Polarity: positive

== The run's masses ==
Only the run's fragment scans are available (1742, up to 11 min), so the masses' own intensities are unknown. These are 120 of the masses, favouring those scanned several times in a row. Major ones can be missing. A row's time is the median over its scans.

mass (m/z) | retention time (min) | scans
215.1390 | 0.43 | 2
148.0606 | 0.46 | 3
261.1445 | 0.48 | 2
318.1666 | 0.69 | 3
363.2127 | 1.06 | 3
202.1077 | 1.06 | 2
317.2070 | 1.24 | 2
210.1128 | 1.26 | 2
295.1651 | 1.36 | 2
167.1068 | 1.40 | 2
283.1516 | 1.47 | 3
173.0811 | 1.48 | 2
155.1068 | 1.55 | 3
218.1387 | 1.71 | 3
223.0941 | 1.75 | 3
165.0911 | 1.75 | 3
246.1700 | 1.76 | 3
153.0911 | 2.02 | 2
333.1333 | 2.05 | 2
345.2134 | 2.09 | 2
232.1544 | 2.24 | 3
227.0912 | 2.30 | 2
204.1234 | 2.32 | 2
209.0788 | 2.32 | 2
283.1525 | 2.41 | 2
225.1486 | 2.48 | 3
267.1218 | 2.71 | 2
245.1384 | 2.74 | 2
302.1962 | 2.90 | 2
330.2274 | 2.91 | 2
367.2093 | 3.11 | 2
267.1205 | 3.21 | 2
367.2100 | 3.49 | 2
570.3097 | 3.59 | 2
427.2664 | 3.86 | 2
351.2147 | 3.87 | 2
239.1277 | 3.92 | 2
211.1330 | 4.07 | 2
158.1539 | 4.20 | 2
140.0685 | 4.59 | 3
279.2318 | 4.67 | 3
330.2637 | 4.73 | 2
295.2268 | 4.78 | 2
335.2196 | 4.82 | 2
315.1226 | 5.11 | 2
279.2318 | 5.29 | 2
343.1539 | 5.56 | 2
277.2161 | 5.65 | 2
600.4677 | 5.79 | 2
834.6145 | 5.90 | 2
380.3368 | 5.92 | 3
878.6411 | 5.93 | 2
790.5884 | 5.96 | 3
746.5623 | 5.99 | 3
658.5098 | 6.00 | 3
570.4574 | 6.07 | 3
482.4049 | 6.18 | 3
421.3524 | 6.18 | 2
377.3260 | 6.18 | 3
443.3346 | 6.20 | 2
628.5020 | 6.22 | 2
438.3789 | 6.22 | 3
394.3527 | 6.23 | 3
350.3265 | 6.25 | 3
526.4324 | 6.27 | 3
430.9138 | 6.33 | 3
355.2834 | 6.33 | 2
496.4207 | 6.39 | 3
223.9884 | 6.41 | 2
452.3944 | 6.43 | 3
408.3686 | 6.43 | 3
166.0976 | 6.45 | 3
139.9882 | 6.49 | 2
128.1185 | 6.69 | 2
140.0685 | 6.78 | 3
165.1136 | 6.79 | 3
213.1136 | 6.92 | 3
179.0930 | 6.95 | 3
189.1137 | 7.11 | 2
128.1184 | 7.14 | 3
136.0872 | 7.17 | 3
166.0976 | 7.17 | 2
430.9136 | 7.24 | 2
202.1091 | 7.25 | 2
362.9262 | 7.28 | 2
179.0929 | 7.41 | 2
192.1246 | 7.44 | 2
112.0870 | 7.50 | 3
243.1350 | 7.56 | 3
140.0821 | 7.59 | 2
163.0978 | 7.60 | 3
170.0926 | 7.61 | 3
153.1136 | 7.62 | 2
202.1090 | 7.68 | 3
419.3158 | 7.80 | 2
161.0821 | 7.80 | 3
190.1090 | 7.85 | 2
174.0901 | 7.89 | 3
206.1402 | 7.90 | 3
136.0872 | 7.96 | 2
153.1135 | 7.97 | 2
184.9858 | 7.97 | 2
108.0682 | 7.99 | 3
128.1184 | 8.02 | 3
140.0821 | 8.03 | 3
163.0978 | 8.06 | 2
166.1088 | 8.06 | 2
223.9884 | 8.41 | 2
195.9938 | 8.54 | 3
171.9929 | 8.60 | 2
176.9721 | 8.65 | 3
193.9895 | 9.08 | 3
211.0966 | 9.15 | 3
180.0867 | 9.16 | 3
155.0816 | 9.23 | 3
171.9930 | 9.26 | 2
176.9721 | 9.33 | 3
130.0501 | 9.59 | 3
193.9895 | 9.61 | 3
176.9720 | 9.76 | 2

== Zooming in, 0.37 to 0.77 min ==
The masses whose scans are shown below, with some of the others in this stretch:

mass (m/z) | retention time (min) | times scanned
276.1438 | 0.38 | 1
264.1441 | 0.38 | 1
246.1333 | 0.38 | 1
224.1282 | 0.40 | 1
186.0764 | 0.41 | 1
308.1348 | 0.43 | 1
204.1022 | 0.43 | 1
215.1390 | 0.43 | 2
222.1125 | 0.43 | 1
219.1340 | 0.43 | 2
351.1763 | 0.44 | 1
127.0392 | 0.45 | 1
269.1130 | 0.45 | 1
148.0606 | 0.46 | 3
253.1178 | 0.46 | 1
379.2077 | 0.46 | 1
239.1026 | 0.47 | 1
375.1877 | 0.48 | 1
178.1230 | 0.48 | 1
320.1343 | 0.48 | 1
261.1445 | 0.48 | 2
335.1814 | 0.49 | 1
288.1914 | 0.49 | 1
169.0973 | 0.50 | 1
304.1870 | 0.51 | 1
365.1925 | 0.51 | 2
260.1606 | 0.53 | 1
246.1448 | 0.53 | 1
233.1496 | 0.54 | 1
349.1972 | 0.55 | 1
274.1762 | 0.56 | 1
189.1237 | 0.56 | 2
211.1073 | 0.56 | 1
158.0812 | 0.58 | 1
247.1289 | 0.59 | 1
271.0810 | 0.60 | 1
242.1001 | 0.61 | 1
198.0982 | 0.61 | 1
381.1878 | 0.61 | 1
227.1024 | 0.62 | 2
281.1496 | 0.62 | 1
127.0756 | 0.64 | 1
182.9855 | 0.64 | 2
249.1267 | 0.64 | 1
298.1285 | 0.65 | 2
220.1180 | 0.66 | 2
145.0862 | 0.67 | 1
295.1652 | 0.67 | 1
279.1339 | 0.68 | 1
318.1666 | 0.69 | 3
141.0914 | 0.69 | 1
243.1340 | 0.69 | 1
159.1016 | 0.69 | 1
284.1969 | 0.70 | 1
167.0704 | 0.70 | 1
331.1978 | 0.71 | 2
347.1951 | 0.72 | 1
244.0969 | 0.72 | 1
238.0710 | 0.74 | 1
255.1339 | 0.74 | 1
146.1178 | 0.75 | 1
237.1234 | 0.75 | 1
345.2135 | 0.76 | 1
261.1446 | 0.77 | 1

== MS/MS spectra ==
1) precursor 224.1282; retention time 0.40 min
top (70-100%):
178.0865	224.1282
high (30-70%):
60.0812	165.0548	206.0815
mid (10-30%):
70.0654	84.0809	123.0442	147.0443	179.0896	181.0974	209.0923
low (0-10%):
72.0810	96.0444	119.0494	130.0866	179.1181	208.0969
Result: Tentative composition C12H18NO3+. Confidence 0.81.
Peak formulas, by exact mass: m/z 60.0812 C3H10N+ (loss of C9H8O3); m/z 70.0654 C4H8N+ (loss of C8H10O3); m/z 72.0810 C4H10N+ (loss of C8H8O3); m/z 84.0809 C5H10N+ (loss of C7H8O3); m/z 96.0444 C5H6NO+ (loss of C7H12O2); m/z 119.0494 C8H7O+ (loss of C4H11NO2); m/z 123.0442 C7H7O2+ (loss of C5H11NO); m/z 130.0866 C6H12NO2+ (loss of C6H6O); m/z 147.0443 C9H7O2+; m/z 165.0548 C9H9O3+ (loss of C3H9N); m/z 178.0865 C10H12NO2+ (loss of C2H6O); m/z 208.0969 C11H14NO3+ (loss of CH4); m/z 224.1282 C12H18NO3+ (precursor)

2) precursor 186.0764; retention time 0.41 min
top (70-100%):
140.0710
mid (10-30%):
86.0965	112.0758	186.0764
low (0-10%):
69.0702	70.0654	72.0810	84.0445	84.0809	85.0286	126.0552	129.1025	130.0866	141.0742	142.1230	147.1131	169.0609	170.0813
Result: Composition C8H12NO4+; not identified further. Confidence 1.00.
Peak formulas, by exact mass: m/z 70.0654 C4H8N+ (loss of C4H4O4); m/z 84.0445 C4H6NO+ (loss of C4H6O3); m/z 84.0809 C5H10N+ (loss of C3H2O4); m/z 86.0965 C5H12N+ (loss of C3O4); m/z 112.0758 C6H10NO+ (loss of C2H2O3); m/z 130.0866 C6H12NO2+ (loss of C2O2); m/z 140.0710 C7H10NO2+ (loss of CH2O2); m/z 186.0764 C8H12NO4+ (precursor)
Chance of each structure for C8H11NO4 [M+H]+: 1-(2-oxopropanoyl)pyrrolidine-2-carboxylic acid, CC(=O)C(=O)N1CCCC1C(=O)O (0.23); something else (0.77)

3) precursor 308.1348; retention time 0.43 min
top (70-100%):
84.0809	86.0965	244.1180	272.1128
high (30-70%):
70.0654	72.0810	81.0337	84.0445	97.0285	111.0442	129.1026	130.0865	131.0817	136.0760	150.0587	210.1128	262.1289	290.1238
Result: Likely formula C12H21NO8 ([M+H]+, ion C12H22NO8+). Confidence 0.96. Likely class: Carboxylic acids and derivatives.
Peak formulas, by exact mass: m/z 70.0654 C4H8N+; m/z 72.0810 C4H10N+; m/z 81.0337 C5H5O+; m/z 84.0445 C4H6NO+; m/z 84.0809 C5H10N+; m/z 86.0965 C5H12N+; m/z 97.0285 C5H5O2+; m/z 111.0442 C6H7O2+ (loss of C6H15NO6); m/z 130.0865 C6H12NO2+ (loss of C6H10O6); m/z 136.0760 C8H10NO+; m/z 210.1128 C11H16NO3+; m/z 244.1180 C11H18NO5+ (loss of CH2O2 + H2O); m/z 262.1289 C11H20NO6+ (loss of CH2O2); m/z 272.1128 C12H18NO6+ (loss of 2 H2O); m/z 290.1238 C12H20NO7+ (loss of H2O)

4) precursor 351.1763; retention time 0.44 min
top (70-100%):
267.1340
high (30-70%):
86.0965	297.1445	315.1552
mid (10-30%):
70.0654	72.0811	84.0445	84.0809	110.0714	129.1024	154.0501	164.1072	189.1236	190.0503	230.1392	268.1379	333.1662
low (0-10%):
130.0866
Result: Likely formula C14H26N2O8 ([M+H]+, ion C14H27N2O8+). Confidence 0.95. Likely class: Carboxylic acids and derivatives.
Peak formulas, by exact mass: m/z 70.0654 C4H8N+; m/z 72.0811 C4H10N+; m/z 84.0445 C4H6NO+; m/z 84.0809 C5H10N+; m/z 86.0965 C5H12N+; m/z 129.1024 C6H13N2O+; m/z 130.0866 C6H12NO2+; m/z 154.0501 C7H8NO3+; m/z 164.1072 C10H14NO+; m/z 189.1236 C8H17N2O3+ (loss of C6H10O5); m/z 190.0503 C10H8NO3+; m/z 230.1392 C11H20NO4+ (loss of C3H7NO4); m/z 267.1340 C13H19N2O4+; m/z 297.1445 C14H21N2O5+ (loss of 3 H2O); m/z 315.1552 C14H23N2O6+ (loss of 2 H2O); m/z 333.1662 C14H25N2O7+ (loss of H2O)
Chance of each structure for C14H26N2O8 [M+H]+: CC(C)CC(NCC(=O)C(O)C(O)C(O)CO)C(=O)NCC(=O)O (in silico) (0.10); CC(C)CC(NC(C=O)C(O)C(O)C(O)CO)C(=O)NCC(=O)O (in silico) (0.03); something else (0.87)

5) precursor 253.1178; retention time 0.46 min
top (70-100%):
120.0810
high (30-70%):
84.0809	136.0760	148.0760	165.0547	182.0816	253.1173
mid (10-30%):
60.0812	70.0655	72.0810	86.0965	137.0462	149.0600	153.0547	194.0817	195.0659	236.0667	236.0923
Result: Tentative composition C12H17N2O4+. Confidence 0.80.
Peak formulas, by exact mass: m/z 60.0812 C3H10N+ (loss of C9H7NO4); m/z 70.0655 C4H8N+ (loss of C8H9NO4); m/z 72.0810 C4H10N+ (loss of C8H7NO4); m/z 84.0809 C5H10N+ (loss of C7H7NO4); m/z 86.0965 C5H12N+ (loss of C7H5NO4); m/z 120.0810 C8H10N+ (loss of C4H7NO4); m/z 136.0760 C8H10NO+ (loss of C4H7NO3); m/z 148.0760 C9H10NO+ (loss of C3H7NO3); m/z 149.0600 C9H9O2+ (loss of C3H8N2O2); m/z 153.0547 C8H9O3+ (loss of C4H8N2O); m/z 165.0547 C9H9O3+ (loss of C3H8N2O); m/z 182.0816 C9H12NO3+ (loss of C3H5NO); m/z 194.0817 C10H12NO3+ (loss of C2H5NO); m/z 195.0659 C10H11O4+ (loss of C2H6N2); m/z 236.0923 C12H14NO4+ (loss of NH3); m/z 253.1173 C12H17N2O4+ (precursor)

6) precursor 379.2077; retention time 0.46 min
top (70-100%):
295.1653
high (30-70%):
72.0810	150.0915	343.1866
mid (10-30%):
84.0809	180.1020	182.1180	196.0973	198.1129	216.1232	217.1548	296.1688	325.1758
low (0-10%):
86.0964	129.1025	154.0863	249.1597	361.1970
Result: Likely formula C16H30N2O8 ([M+H]+, ion C16H31N2O8+). Confidence 0.99. Likely class: Carboxylic acids and derivatives.
Peak formulas, by exact mass: m/z 72.0810 C4H10N+; m/z 84.0809 C5H10N+; m/z 86.0964 C5H12N+; m/z 129.1025 C6H13N2O+; m/z 150.0915 C9H12NO+; m/z 154.0863 C8H12NO2+; m/z 180.1020 C10H14NO2+; m/z 182.1180 C10H16NO2+ (loss of C6H15NO6); m/z 196.0973 C10H14NO3+; m/z 198.1129 C10H16NO3+ (loss of C6H15NO5); m/z 216.1232 C10H18NO4+ (loss of C6H13NO4); m/z 217.1548 C10H21N2O3+ (loss of C6H10O5); m/z 249.1597 C14H21N2O2+; m/z 295.1653 C15H23N2O4+; m/z 325.1758 C16H25N2O5+ (loss of 3 H2O); m/z 343.1866 C16H27N2O6+ (loss of 2 H2O); m/z 361.1970 C16H29N2O7+ (loss of H2O)
Chance of each structure for C16H30N2O8 [M+H]+: CC(C)C(NC(=O)C(NCC(=O)C(O)C(O)C(O)CO)C(C)C)C(=O)O (in silico) (0.12); CC(C)C(NC(=O)C(NCC1(O)OC(CO)C(O)C1O)C(C)C)C(=O)O (in silico) (0.04); something else (0.84)

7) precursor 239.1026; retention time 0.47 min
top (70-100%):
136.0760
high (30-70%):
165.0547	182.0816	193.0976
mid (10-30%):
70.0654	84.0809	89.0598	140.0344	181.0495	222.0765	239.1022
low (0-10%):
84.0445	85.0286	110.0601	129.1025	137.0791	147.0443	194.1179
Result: Formula C11H14N2O4, ion [M+H]+. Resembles Gly-Tyr (NCC(=O)NC(Cc1ccc(O)cc1)C(=O)O) but not peak for peak; possibly an isomer. Belongs to Carboxylic acids and derivatives.
Peak formulas, by exact mass: m/z 70.0654 C4H8N+ (loss of C7H7NO4); m/z 84.0809 C5H10N+ (loss of C6H5NO4); m/z 136.0760 C8H10NO+ (loss of C3H5NO3); m/z 140.0344 C6H6NO3+ (loss of C5H9NO); m/z 147.0443 C9H7O2+ (loss of C2H8N2O2); m/z 165.0547 C9H9O3+ (loss of C2H6N2O); m/z 182.0816 C9H12NO3+ (loss of C2H3NO); m/z 193.0976 C10H13N2O2+ (loss of CH2O2); m/z 222.0765 C11H12NO4+ (loss of NH3); m/z 239.1022 C11H15N2O4+ (precursor)

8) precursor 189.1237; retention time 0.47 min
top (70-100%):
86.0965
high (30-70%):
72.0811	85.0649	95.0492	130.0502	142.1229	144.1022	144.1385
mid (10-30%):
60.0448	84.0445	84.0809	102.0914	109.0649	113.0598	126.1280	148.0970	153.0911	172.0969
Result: Likely formula C8H16N2O3 ([M+H]+, ion C8H17N2O3+). Confidence 0.90.
Peak formulas, by exact mass: m/z 60.0448 C2H6NO+ (loss of C6H11NO2); m/z 72.0811 C4H10N+ (loss of C4H7NO3); m/z 84.0445 C4H6NO+ (loss of C4H11NO2); m/z 84.0809 C5H10N+ (loss of C3H7NO3); m/z 85.0649 C5H9O+ (loss of C3H8N2O2); m/z 86.0965 C5H12N+ (loss of C3H5NO3); m/z 95.0492 C6H7O+; m/z 102.0914 C5H12NO+ (loss of C3H5NO2); m/z 109.0649 C7H9O+; m/z 113.0598 C6H9O2+ (loss of C2H8N2O); m/z 130.0502 C5H8NO3+ (loss of C3H9N); m/z 144.1022 C7H14NO2+ (loss of CH3NO); m/z 148.0970 C6H14NO3+ (loss of C2H3N); m/z 172.0969 C8H14NO3+ (loss of NH3)

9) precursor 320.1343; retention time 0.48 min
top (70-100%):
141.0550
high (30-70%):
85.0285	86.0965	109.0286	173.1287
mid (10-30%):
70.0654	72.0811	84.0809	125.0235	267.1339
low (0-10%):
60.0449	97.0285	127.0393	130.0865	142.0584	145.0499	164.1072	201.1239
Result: Composition C13H22NO8+; not identified further. Confidence 1.00. Likely class: Organooxygen compounds.
Peak formulas, by exact mass: m/z 85.0285 C4H5O2+; m/z 97.0285 C5H5O2+; m/z 109.0286 C6H5O2+; m/z 125.0235 C6H5O3+ (loss of C7H17NO5); m/z 127.0393 C6H7O3+ (loss of C7H15NO5); m/z 141.0550 C7H9O3+ (loss of C6H13NO5); m/z 145.0499 C6H9O4+ (loss of C7H13NO4); m/z 164.1072 C10H14NO+ (loss of C3H8O7)

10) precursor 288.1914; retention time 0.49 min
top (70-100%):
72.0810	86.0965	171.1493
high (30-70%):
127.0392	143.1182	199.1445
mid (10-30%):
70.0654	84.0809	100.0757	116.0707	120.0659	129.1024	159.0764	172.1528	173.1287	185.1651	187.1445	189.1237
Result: Likely formula C13H25N3O4 ([M+H]+, ion C13H26N3O4+). Confidence 0.98.
Peak formulas, by exact mass: m/z 70.0654 C4H8N+; m/z 72.0810 C4H10N+; m/z 84.0809 C5H10N+; m/z 86.0965 C5H12N+; m/z 100.0757 C5H10NO+ (loss of C8H16N2O3); m/z 116.0707 C5H10NO2+ (loss of C8H16N2O2); m/z 120.0659 C4H10NO3+ (loss of C9H16N2O); m/z 127.0392 C6H7O3+ (loss of C7H19N3O); m/z 129.1024 C6H13N2O+ (loss of C7H13NO3); m/z 143.1182 C7H15N2O+ (loss of C6H11NO3); m/z 159.0764 C6H11N2O3+ (loss of C7H15NO); m/z 171.1493 C9H19N2O+ (loss of C4H7NO3); m/z 173.1287 C8H17N2O2+ (loss of C5H9NO2); m/z 185.1651 C10H21N2O+ (loss of C3H5NO3); m/z 187.1445 C9H19N2O2+ (loss of C4H7NO2); m/z 189.1237 C8H17N2O3+ (loss of C5H9NO); m/z 199.1445 C10H19N2O2+ (loss of C3H7NO2)

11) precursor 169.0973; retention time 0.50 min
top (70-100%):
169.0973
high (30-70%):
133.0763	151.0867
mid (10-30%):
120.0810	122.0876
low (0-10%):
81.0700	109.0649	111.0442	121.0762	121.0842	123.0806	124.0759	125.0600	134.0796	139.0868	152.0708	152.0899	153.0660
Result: Likely formula C8H12N2O2 ([M+H]+, ion C8H13N2O2+). Confidence 0.94.
Peak formulas, by exact mass: m/z 81.0700 C6H9+ (loss of C2H4N2O2); m/z 109.0649 C7H9O+ (loss of CH4N2O); m/z 111.0442 C6H7O2+ (loss of C2H6N2); m/z 121.0762 C7H9N2+ (loss of CH4O2); m/z 124.0759 C7H10NO+ (loss of CH3NO); m/z 125.0600 C7H9O2+ (loss of CH4N2); m/z 133.0763 C8H9N2+ (loss of 2 H2O); m/z 139.0868 C7H11N2O+ (loss of CH2O); m/z 151.0867 C8H11N2O+ (loss of H2O); m/z 152.0708 C8H10NO2+ (loss of NH3); m/z 153.0660 C7H9N2O2+ (loss of CH4); m/z 169.0973 C8H13N2O2+ (precursor)
Chance of each structure for C8H12N2O2 [M+H]+: 2-[5-(2-hydroxyethyl)pyrazin-2-yl]ethanol, OCCc1cnc(CCO)cn1 (0.30); 2-[3-(2-hydroxyethyl)pyrazin-2-yl]ethanol, OCCc1nccnc1CCO (0.11); something else (0.59)

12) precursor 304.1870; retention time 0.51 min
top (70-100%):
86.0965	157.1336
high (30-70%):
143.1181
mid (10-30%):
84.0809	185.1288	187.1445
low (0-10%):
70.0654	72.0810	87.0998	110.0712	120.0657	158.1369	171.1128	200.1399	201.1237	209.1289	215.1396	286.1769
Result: Likely formula C13H25N3O5 ([M+H]+, ion C13H26N3O5+). Confidence 0.98. Likely class: Polypeptides.
Peak formulas, by exact mass: m/z 70.0654 C4H8N+; m/z 72.0810 C4H10N+; m/z 84.0809 C5H10N+; m/z 86.0965 C5H12N+; m/z 110.0712 C5H8N3+ (loss of C8H18O5); m/z 120.0657 C4H10NO3+ (loss of C9H16N2O2); m/z 143.1181 C7H15N2O+ (loss of C6H11NO4); m/z 157.1336 C8H17N2O+ (loss of C5H9NO4); m/z 171.1128 C8H15N2O2+ (loss of C5H11NO3); m/z 185.1288 C9H17N2O2+ (loss of C4H9NO3); m/z 187.1445 C9H19N2O2+ (loss of C4H7NO3); m/z 200.1399 C9H18N3O2+ (loss of C4H8O3); m/z 201.1237 C9H17N2O3+ (loss of C4H9NO2); m/z 209.1289 C11H17N2O2+; m/z 215.1396 C10H19N2O3+ (loss of C3H7NO2); m/z 286.1769 C13H24N3O4+ (loss of H2O)
Chance of each structure for C13H25N3O5 [M+H]+: Ile-Ala-Thr, CCC(C)C(N)C(=O)NC(C)C(=O)NC(C(=O)O)C(C)O (0.24); Leu-Ala-Thr, CC(C)CC(N)C(=O)NC(C)C(=O)NC(C(=O)O)C(C)O (0.06); something else (0.70)

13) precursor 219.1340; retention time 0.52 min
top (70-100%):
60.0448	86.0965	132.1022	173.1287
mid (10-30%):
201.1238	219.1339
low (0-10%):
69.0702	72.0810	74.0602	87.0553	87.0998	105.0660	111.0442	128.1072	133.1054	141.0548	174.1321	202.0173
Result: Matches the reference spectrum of Serylleucine. Formula C9H18N2O4, ion [M+H]+, structure CC(C)CC(NC(=O)C(N)CO)C(=O)O. Could also be Ser-Ile (CCC(C)C(NC(=O)C(N)CO)C(=O)O). Belongs to Carboxylic acids and derivatives.
Peak formulas, by exact mass: m/z 60.0448 C2H6NO+ (loss of C7H13NO3); m/z 69.0702 C5H9+ (loss of C4H10N2O4); m/z 72.0810 C4H10N+ (loss of C5H9NO4); m/z 74.0602 C3H8NO+ (loss of C6H11NO3); m/z 86.0965 C5H12N+ (loss of C4H7NO4); m/z 87.0553 C3H7N2O+ (loss of C6H12O3); m/z 105.0660 C3H9N2O2+ (loss of C6H10O2); m/z 128.1072 C7H14NO+ (loss of C2H5NO3); m/z 132.1022 C6H14NO2+ (loss of C3H5NO2); m/z 173.1287 C8H17N2O2+ (loss of CH2O2); m/z 201.1238 C9H17N2O3+ (loss of H2O); m/z 219.1339 C9H19N2O4+ (precursor)

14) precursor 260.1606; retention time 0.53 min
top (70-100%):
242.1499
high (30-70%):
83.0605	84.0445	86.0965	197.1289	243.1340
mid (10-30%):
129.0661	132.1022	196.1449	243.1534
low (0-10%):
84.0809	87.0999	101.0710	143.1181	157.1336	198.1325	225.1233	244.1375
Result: Likely formula C11H21N3O4 ([M+H]+, ion C11H22N3O4+). Confidence 1.00. Likely class: Carboxylic acids and derivatives.
Peak formulas, by exact mass: m/z 83.0605 C4H7N2+ (loss of C7H15NO4); m/z 84.0445 C4H6NO+ (loss of C7H16N2O3); m/z 84.0809 C5H10N+ (loss of C6H12N2O4); m/z 86.0965 C5H12N+ (loss of C6H10N2O4); m/z 101.0710 C4H9N2O+ (loss of C7H13NO3); m/z 129.0661 C5H9N2O2+ (loss of C6H13NO2); m/z 132.1022 C6H14NO2+ (loss of C5H8N2O2); m/z 143.1181 C7H15N2O+ (loss of C4H7NO3); m/z 157.1336 C8H17N2O+ (loss of C3H5NO3); m/z 196.1449 C10H18N3O+ (loss of CH2O2 + H2O); m/z 197.1289 C10H17N2O2+ (loss of CH5NO2); m/z 242.1499 C11H20N3O3+ (loss of H2O); m/z 243.1340 C11H19N2O4+ (loss of NH3)
Chance of each structure for C11H21N3O4 [M+H]+: Gln-Ile, CCC(C)C(NC(=O)C(N)CCC(N)=O)C(=O)O (0.10); Gln-Leu, CC(C)CC(NC(=O)C(N)CCC(N)=O)C(=O)O (0.06); something else (0.84)

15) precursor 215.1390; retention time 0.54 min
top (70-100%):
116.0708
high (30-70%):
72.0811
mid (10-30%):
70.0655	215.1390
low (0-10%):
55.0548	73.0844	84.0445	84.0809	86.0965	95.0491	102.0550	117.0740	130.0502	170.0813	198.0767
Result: [M+H]+ of Valylproline (C10H18N2O3); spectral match. CC(C)C(N)C(=O)N1CCCC1C(=O)O. Class: Organic acids and derivatives / Carboxylic acids and derivatives.
Peak formulas, by exact mass: m/z 55.0548 C4H7+ (loss of C6H12N2O3); m/z 70.0655 C4H8N+ pyrrolinium (proline/pyrrolidine immonium); m/z 72.0811 C4H10N+ valine immonium; m/z 84.0445 C4H6NO+ (loss of C6H13NO2); m/z 84.0809 C5H10N+ (loss of C5H9NO3); m/z 86.0965 C5H12N+ (loss of C5H7NO3); m/z 116.0708 C5H10NO2+ (piece *N1CCCC1C(=O)O); m/z 170.0813 C8H12NO3+ (loss of C2H7N); m/z 215.1390 C10H19N2O3+ (precursor)

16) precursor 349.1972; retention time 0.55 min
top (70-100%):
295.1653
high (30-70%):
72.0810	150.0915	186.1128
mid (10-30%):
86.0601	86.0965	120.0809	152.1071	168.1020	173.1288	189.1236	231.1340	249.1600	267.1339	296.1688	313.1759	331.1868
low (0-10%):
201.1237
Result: Likely formula C15H28N2O7 ([M+H]+, ion C15H29N2O7+). Confidence 0.91. Likely class: Carboxylic acids and derivatives.
Peak formulas, by exact mass: m/z 72.0810 C4H10N+; m/z 86.0601 C4H8NO+; m/z 86.0965 C5H12N+; m/z 120.0809 C8H10N+; m/z 150.0915 C9H12NO+; m/z 152.1071 C9H14NO+ (loss of C6H15NO6); m/z 168.1020 C9H14NO2+ (loss of C6H15NO5); m/z 173.1288 C8H17N2O2+ (loss of C7H12O5); m/z 186.1128 C9H16NO3+ (loss of C6H13NO4); m/z 189.1236 C8H17N2O3+ (loss of C7H12O4); m/z 201.1237 C9H17N2O3+ (loss of C6H12O4); m/z 231.1340 C10H19N2O4+ (loss of C5H10O3); m/z 249.1600 C14H21N2O2+; m/z 267.1339 C13H19N2O4+; m/z 295.1653 C15H23N2O4+ (loss of 3 H2O); m/z 313.1759 C15H25N2O5+ (loss of 2 H2O); m/z 331.1868 C15H27N2O6+ (loss of H2O)

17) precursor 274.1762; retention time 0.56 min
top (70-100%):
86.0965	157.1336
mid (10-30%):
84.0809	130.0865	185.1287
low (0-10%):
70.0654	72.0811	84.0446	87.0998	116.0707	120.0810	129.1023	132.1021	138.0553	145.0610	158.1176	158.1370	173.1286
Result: Likely formula C12H23N3O4 ([M+H]+, ion C12H24N3O4+). Confidence 0.98.
Peak formulas, by exact mass: m/z 70.0654 C4H8N+; m/z 72.0811 C4H10N+; m/z 84.0446 C4H6NO+ (loss of C8H18N2O3); m/z 84.0809 C5H10N+ (loss of C7H14N2O4); m/z 86.0965 C5H12N+ (loss of C7H12N2O4); m/z 116.0707 C5H10NO2+ (loss of C7H14N2O2); m/z 120.0810 C8H10N+; m/z 129.1023 C6H13N2O+ (loss of C6H11NO3); m/z 130.0865 C6H12NO2+ (loss of C6H12N2O2); m/z 138.0553 C7H8NO2+; m/z 157.1336 C8H17N2O+ (loss of C4H7NO3); m/z 173.1286 C8H17N2O2+ (loss of C4H7NO2); m/z 185.1287 C9H17N2O2+ (loss of C3H7NO2)
Chance of each structure for C12H23N3O4 [M+H]+: Ala-Leu-Ala, CC(C)CC(NC(=O)C(C)N)C(=O)NC(C)C(=O)O (0.17); Ala-Ile-Ala, CCC(C)C(NC(=O)C(C)N)C(=O)NC(C)C(=O)O (0.10); Ala-Ala-Ile, CCC(C)C(NC(=O)C(C)NC(=O)C(C)N)C(=O)O (0.07); Leu-Ala-Ala, CC(C)CC(N)C(=O)NC(C)C(=O)NC(C)C(=O)O (0.04); something else (0.62)

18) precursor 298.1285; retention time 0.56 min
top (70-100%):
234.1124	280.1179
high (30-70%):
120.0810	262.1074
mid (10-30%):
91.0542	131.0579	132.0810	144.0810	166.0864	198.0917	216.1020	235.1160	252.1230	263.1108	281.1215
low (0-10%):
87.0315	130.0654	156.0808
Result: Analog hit: a known compound | O=CC(NC(Cc1ccccc1)C(=O)O)C(O)C(O)C(O)CO | [M+H]+ | delta -30.0106 | -CH2O. (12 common, 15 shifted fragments) Formula C14H19NO6, [M+H]+. The link is tentative.
Peak formulas, by exact mass: m/z 91.0542 C7H7+; m/z 120.0810 C8H10N+ (loss of C6H10O6); m/z 130.0654 C9H8N+ (loss of C5H12O6); m/z 132.0810 C9H10N+ (loss of C5H10O6); m/z 144.0810 C10H10N+ (loss of C4H10O6); m/z 156.0808 C11H10N+; m/z 166.0864 C9H12NO2+ (loss of C5H8O4); m/z 198.0917 C13H12NO+; m/z 216.1020 C13H14NO2+; m/z 234.1124 C13H16NO3+ (loss of CH2O2 + H2O); m/z 252.1230 C13H18NO4+ (loss of CH2O2); m/z 262.1074 C14H16NO4+ (loss of 2 H2O); m/z 280.1179 C14H18NO5+ (loss of H2O)

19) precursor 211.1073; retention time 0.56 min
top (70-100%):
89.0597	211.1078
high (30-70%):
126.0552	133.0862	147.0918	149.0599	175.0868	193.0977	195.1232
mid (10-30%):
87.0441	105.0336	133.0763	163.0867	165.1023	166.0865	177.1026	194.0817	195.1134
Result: Composition C10H15N2O3+; not identified further. Confidence 0.99.
Peak formulas, by exact mass: m/z 87.0441 C4H7O2+ (loss of C6H8N2O); m/z 89.0597 C4H9O2+ (loss of C6H6N2O); m/z 105.0336 C7H5O+ (loss of C3H10N2O2); m/z 126.0552 C6H8NO2+ (loss of C4H7NO); m/z 133.0763 C8H9N2+ (loss of C2H6O3); m/z 133.0862 C6H13O3+ (loss of C4H2N2); m/z 147.0918 C9H11N2+ (loss of CH2O2 + H2O); m/z 149.0599 C9H9O2+ (loss of CH6N2O); m/z 163.0867 C9H11N2O+ (loss of CH4O2); m/z 165.1023 C9H13N2O+ (loss of CH2O2); m/z 166.0865 C9H12NO2+ (loss of CH3NO); m/z 175.0868 C10H11N2O+ (loss of 2 H2O); m/z 193.0977 C10H13N2O2+ (loss of H2O); m/z 194.0817 C10H12NO3+ (loss of NH3); m/z 211.1078 C10H15N2O3+ (precursor)

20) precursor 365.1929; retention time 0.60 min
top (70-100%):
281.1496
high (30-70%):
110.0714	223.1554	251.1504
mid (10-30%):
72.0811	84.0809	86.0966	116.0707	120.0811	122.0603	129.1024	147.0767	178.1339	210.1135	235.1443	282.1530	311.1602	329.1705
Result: Tentative composition C15H29N2O8+. Confidence 0.52.
Peak formulas, by exact mass: m/z 72.0811 C4H10N+; m/z 84.0809 C5H10N+; m/z 86.0966 C5H12N+; m/z 116.0707 C5H10NO2+; m/z 120.0811 C8H10N+; m/z 122.0603 C7H8NO+; m/z 129.1024 C6H13N2O+; m/z 147.0767 C5H11N2O3+; m/z 235.1443 C13H19N2O2+; m/z 281.1496 C14H21N2O4+; m/z 311.1602 C15H23N2O5+ (loss of 3 H2O); m/z 329.1705 C15H25N2O6+ (loss of 2 H2O)

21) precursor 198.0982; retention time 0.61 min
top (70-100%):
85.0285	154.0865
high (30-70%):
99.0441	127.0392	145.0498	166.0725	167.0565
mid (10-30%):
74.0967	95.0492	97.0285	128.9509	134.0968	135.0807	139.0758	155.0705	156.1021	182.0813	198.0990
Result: Mass differences fit CH5N to 167.0565, CH4O to 166.0725. Small ions: 167.0565 C6H7N4O2+, 166.0725 C6H8N5O+, 156.1021 C8H14NO2+, 155.0705 C8H11O3+, 154.0865 C8H12NO2+, 127.0392 C6H7O3+. No formula scored well. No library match.

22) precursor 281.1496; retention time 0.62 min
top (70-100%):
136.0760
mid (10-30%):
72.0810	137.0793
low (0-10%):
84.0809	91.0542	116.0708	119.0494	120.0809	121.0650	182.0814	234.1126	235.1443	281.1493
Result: Composition C14H21N2O4+; not identified further. Confidence 1.00. Likely class: Carboxylic acids and derivatives.
Peak formulas, by exact mass: m/z 72.0810 C4H10N+; m/z 119.0494 C8H7O+ (loss of C6H14N2O3); m/z 136.0760 C8H10NO+ (loss of C6H11NO3); m/z 234.1126 C13H16NO3+ (loss of CH5NO); m/z 281.1493 C14H21N2O4+ (precursor)

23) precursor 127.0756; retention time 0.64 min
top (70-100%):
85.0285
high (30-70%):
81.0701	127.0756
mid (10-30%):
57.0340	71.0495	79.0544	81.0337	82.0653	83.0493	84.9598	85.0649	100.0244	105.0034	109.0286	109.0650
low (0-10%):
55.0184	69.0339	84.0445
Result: Composition C7H11O2+; not identified further. Confidence 1.00.
Peak formulas, by exact mass: m/z 55.0184 C3H3O+ (loss of C4H8O); m/z 57.0340 C3H5O+ (loss of C4H6O); m/z 69.0339 C4H5O+ (loss of C3H6O); m/z 71.0495 C4H7O+ (loss of C3H4O); m/z 79.0544 C6H7+ (loss of CH4O2); m/z 81.0337 C5H5O+ (loss of C2H6O); m/z 81.0701 C6H9+ (loss of CH2O2); m/z 83.0493 C5H7O+ (loss of C2H4O); m/z 85.0285 C4H5O2+ (loss of C3H6); m/z 85.0649 C5H9O+ (loss of C2H2O); m/z 109.0650 C7H9O+ (loss of H2O); m/z 127.0756 C7H11O2+ (precursor)

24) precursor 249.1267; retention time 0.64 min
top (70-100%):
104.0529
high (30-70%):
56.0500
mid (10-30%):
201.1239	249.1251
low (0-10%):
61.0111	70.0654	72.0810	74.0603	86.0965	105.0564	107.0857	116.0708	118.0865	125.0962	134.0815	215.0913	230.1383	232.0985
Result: Neutral formula C10H20N2O3S ([M+H]+); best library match met-val, SMILES CSCCC(N)C(=O)NC(C(=O)O)C(C)C. Belongs to Organic acids and derivatives > Carboxylic acids and derivatives.
Peak formulas, by exact mass: m/z 56.0500 C3H6N+ (loss of C7H15NO3S); m/z 61.0111 C2H5S+ (loss of C8H16N2O3); m/z 70.0654 C4H8N+ (loss of C6H13NO3S); m/z 72.0810 C4H10N+ valine immonium; m/z 74.0603 C3H8NO+ (loss of C7H13NO2S); m/z 86.0965 C5H12N+ (loss of C5H9NO3S); m/z 104.0529 C4H10NS+ (piece *C(N)CCSC); m/z 116.0708 C5H10NO2+ (piece *NC(C(=O)O)C(C)C); m/z 118.0865 C5H12NO2+ (piece *NC(C(=O)O)C(C)C); m/z 201.1239 C9H17N2O3+ (loss of CH4S); m/z 249.1251 C10H21N2O3S+ (precursor)

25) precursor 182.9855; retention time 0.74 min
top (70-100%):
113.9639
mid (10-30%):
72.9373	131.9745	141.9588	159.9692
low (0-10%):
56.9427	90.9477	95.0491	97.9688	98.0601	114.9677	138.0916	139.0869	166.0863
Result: Reads as inorganic or metal-containing ion. Confidence 0.80.

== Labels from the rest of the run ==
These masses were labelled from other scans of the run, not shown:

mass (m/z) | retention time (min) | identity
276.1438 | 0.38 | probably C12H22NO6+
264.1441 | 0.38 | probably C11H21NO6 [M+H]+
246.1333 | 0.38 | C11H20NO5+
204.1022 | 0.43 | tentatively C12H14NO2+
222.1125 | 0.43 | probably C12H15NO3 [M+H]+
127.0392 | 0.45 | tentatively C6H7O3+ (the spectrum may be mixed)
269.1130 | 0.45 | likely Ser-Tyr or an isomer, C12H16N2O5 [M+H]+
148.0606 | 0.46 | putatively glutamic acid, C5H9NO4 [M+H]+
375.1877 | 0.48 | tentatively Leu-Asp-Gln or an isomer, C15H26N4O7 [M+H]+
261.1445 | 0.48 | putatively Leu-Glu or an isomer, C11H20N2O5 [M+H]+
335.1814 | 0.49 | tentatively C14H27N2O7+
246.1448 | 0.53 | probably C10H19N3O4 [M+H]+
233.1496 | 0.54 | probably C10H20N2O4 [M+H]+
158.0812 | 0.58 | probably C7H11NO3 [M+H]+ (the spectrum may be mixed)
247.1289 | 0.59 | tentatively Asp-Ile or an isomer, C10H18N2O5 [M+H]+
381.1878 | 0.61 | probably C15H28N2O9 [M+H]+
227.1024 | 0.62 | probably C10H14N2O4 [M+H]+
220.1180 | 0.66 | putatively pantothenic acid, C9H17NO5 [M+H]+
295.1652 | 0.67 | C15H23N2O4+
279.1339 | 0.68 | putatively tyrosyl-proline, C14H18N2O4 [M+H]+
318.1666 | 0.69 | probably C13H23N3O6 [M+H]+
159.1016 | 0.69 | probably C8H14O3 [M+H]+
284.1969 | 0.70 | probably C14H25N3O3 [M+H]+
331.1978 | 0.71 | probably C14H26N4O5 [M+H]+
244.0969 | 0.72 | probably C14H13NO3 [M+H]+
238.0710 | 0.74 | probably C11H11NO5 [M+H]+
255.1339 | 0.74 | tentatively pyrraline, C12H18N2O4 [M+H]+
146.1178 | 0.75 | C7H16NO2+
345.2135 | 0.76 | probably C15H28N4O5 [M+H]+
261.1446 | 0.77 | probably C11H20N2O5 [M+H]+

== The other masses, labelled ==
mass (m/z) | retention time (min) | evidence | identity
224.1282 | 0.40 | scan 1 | tentatively C12H18NO3+
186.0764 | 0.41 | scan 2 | C8H12NO4+
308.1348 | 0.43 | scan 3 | probably C12H21NO8 [M+H]+
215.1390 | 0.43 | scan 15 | putatively Valylproline, C10H18N2O3 [M+H]+
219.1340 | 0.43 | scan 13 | putatively Serylleucine or an isomer, C9H18N2O4 [M+H]+
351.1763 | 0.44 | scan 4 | probably C14H26N2O8 [M+H]+
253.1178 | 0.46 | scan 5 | tentatively C12H17N2O4+
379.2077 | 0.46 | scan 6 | probably C16H30N2O8 [M+H]+
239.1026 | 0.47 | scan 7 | tentatively Gly-Tyr or an isomer, C11H14N2O4 [M+H]+
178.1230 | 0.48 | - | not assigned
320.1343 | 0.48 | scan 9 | C13H22NO8+
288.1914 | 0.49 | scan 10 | probably C13H25N3O4 [M+H]+
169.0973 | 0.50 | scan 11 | probably C8H12N2O2 [M+H]+
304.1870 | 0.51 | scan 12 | probably C13H25N3O5 [M+H]+
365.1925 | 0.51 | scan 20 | tentatively C15H29N2O8+
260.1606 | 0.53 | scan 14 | probably C11H21N3O4 [M+H]+
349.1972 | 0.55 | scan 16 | probably C15H28N2O7 [M+H]+
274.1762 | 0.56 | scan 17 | probably C12H23N3O4 [M+H]+
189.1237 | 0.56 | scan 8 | probably C8H16N2O3 [M+H]+
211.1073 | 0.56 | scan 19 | C10H15N2O3+
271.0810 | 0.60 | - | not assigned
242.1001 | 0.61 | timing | probably [M+Na]+ of the molecule that gives 220.1180 (putatively pantothenic acid)
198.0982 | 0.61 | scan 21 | not assigned
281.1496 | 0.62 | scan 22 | C14H21N2O4+
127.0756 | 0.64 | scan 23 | C7H11O2+
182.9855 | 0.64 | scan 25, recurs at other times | probably an inorganic or metal-containing ion (perhaps background, or a peak's tail)
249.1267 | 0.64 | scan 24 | putatively met-val, C10H20N2O3S [M+H]+
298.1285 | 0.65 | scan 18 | probably C14H19NO6 [M+H]+
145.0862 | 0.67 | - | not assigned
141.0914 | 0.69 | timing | probably [M+H-H2O]+ of the molecule that gives 159.1016 (C8H14O3)
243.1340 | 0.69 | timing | probably [M+H-H2O]+ of the molecule that gives 261.1446 (C11H20N2O5)
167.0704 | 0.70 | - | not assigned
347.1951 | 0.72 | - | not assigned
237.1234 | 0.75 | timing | probably [M+H-H2O]+ of the molecule that gives 255.1339 (tentatively pyrraline)

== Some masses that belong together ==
- At 0.66 min, 2 masses probably come from one molecule, putatively pantothenic acid (C9H17NO5): 220.1180 [M+H]+ and 242.1001 [M+Na]+.
- At 0.69 min, 2 masses probably come from one molecule, C8H14O3: 159.1016 [M+H]+ and 141.0914 [M+H-H2O]+.
- At 0.74 min, 2 masses probably come from one molecule, tentatively pyrraline (C12H18N2O4): 255.1339 [M+H]+ and 237.1234 [M+H-H2O]+.
- At 0.77 min, 2 masses probably come from one molecule, C11H20N2O5: 261.1446 [M+H]+ and 243.1340 [M+H-H2O]+.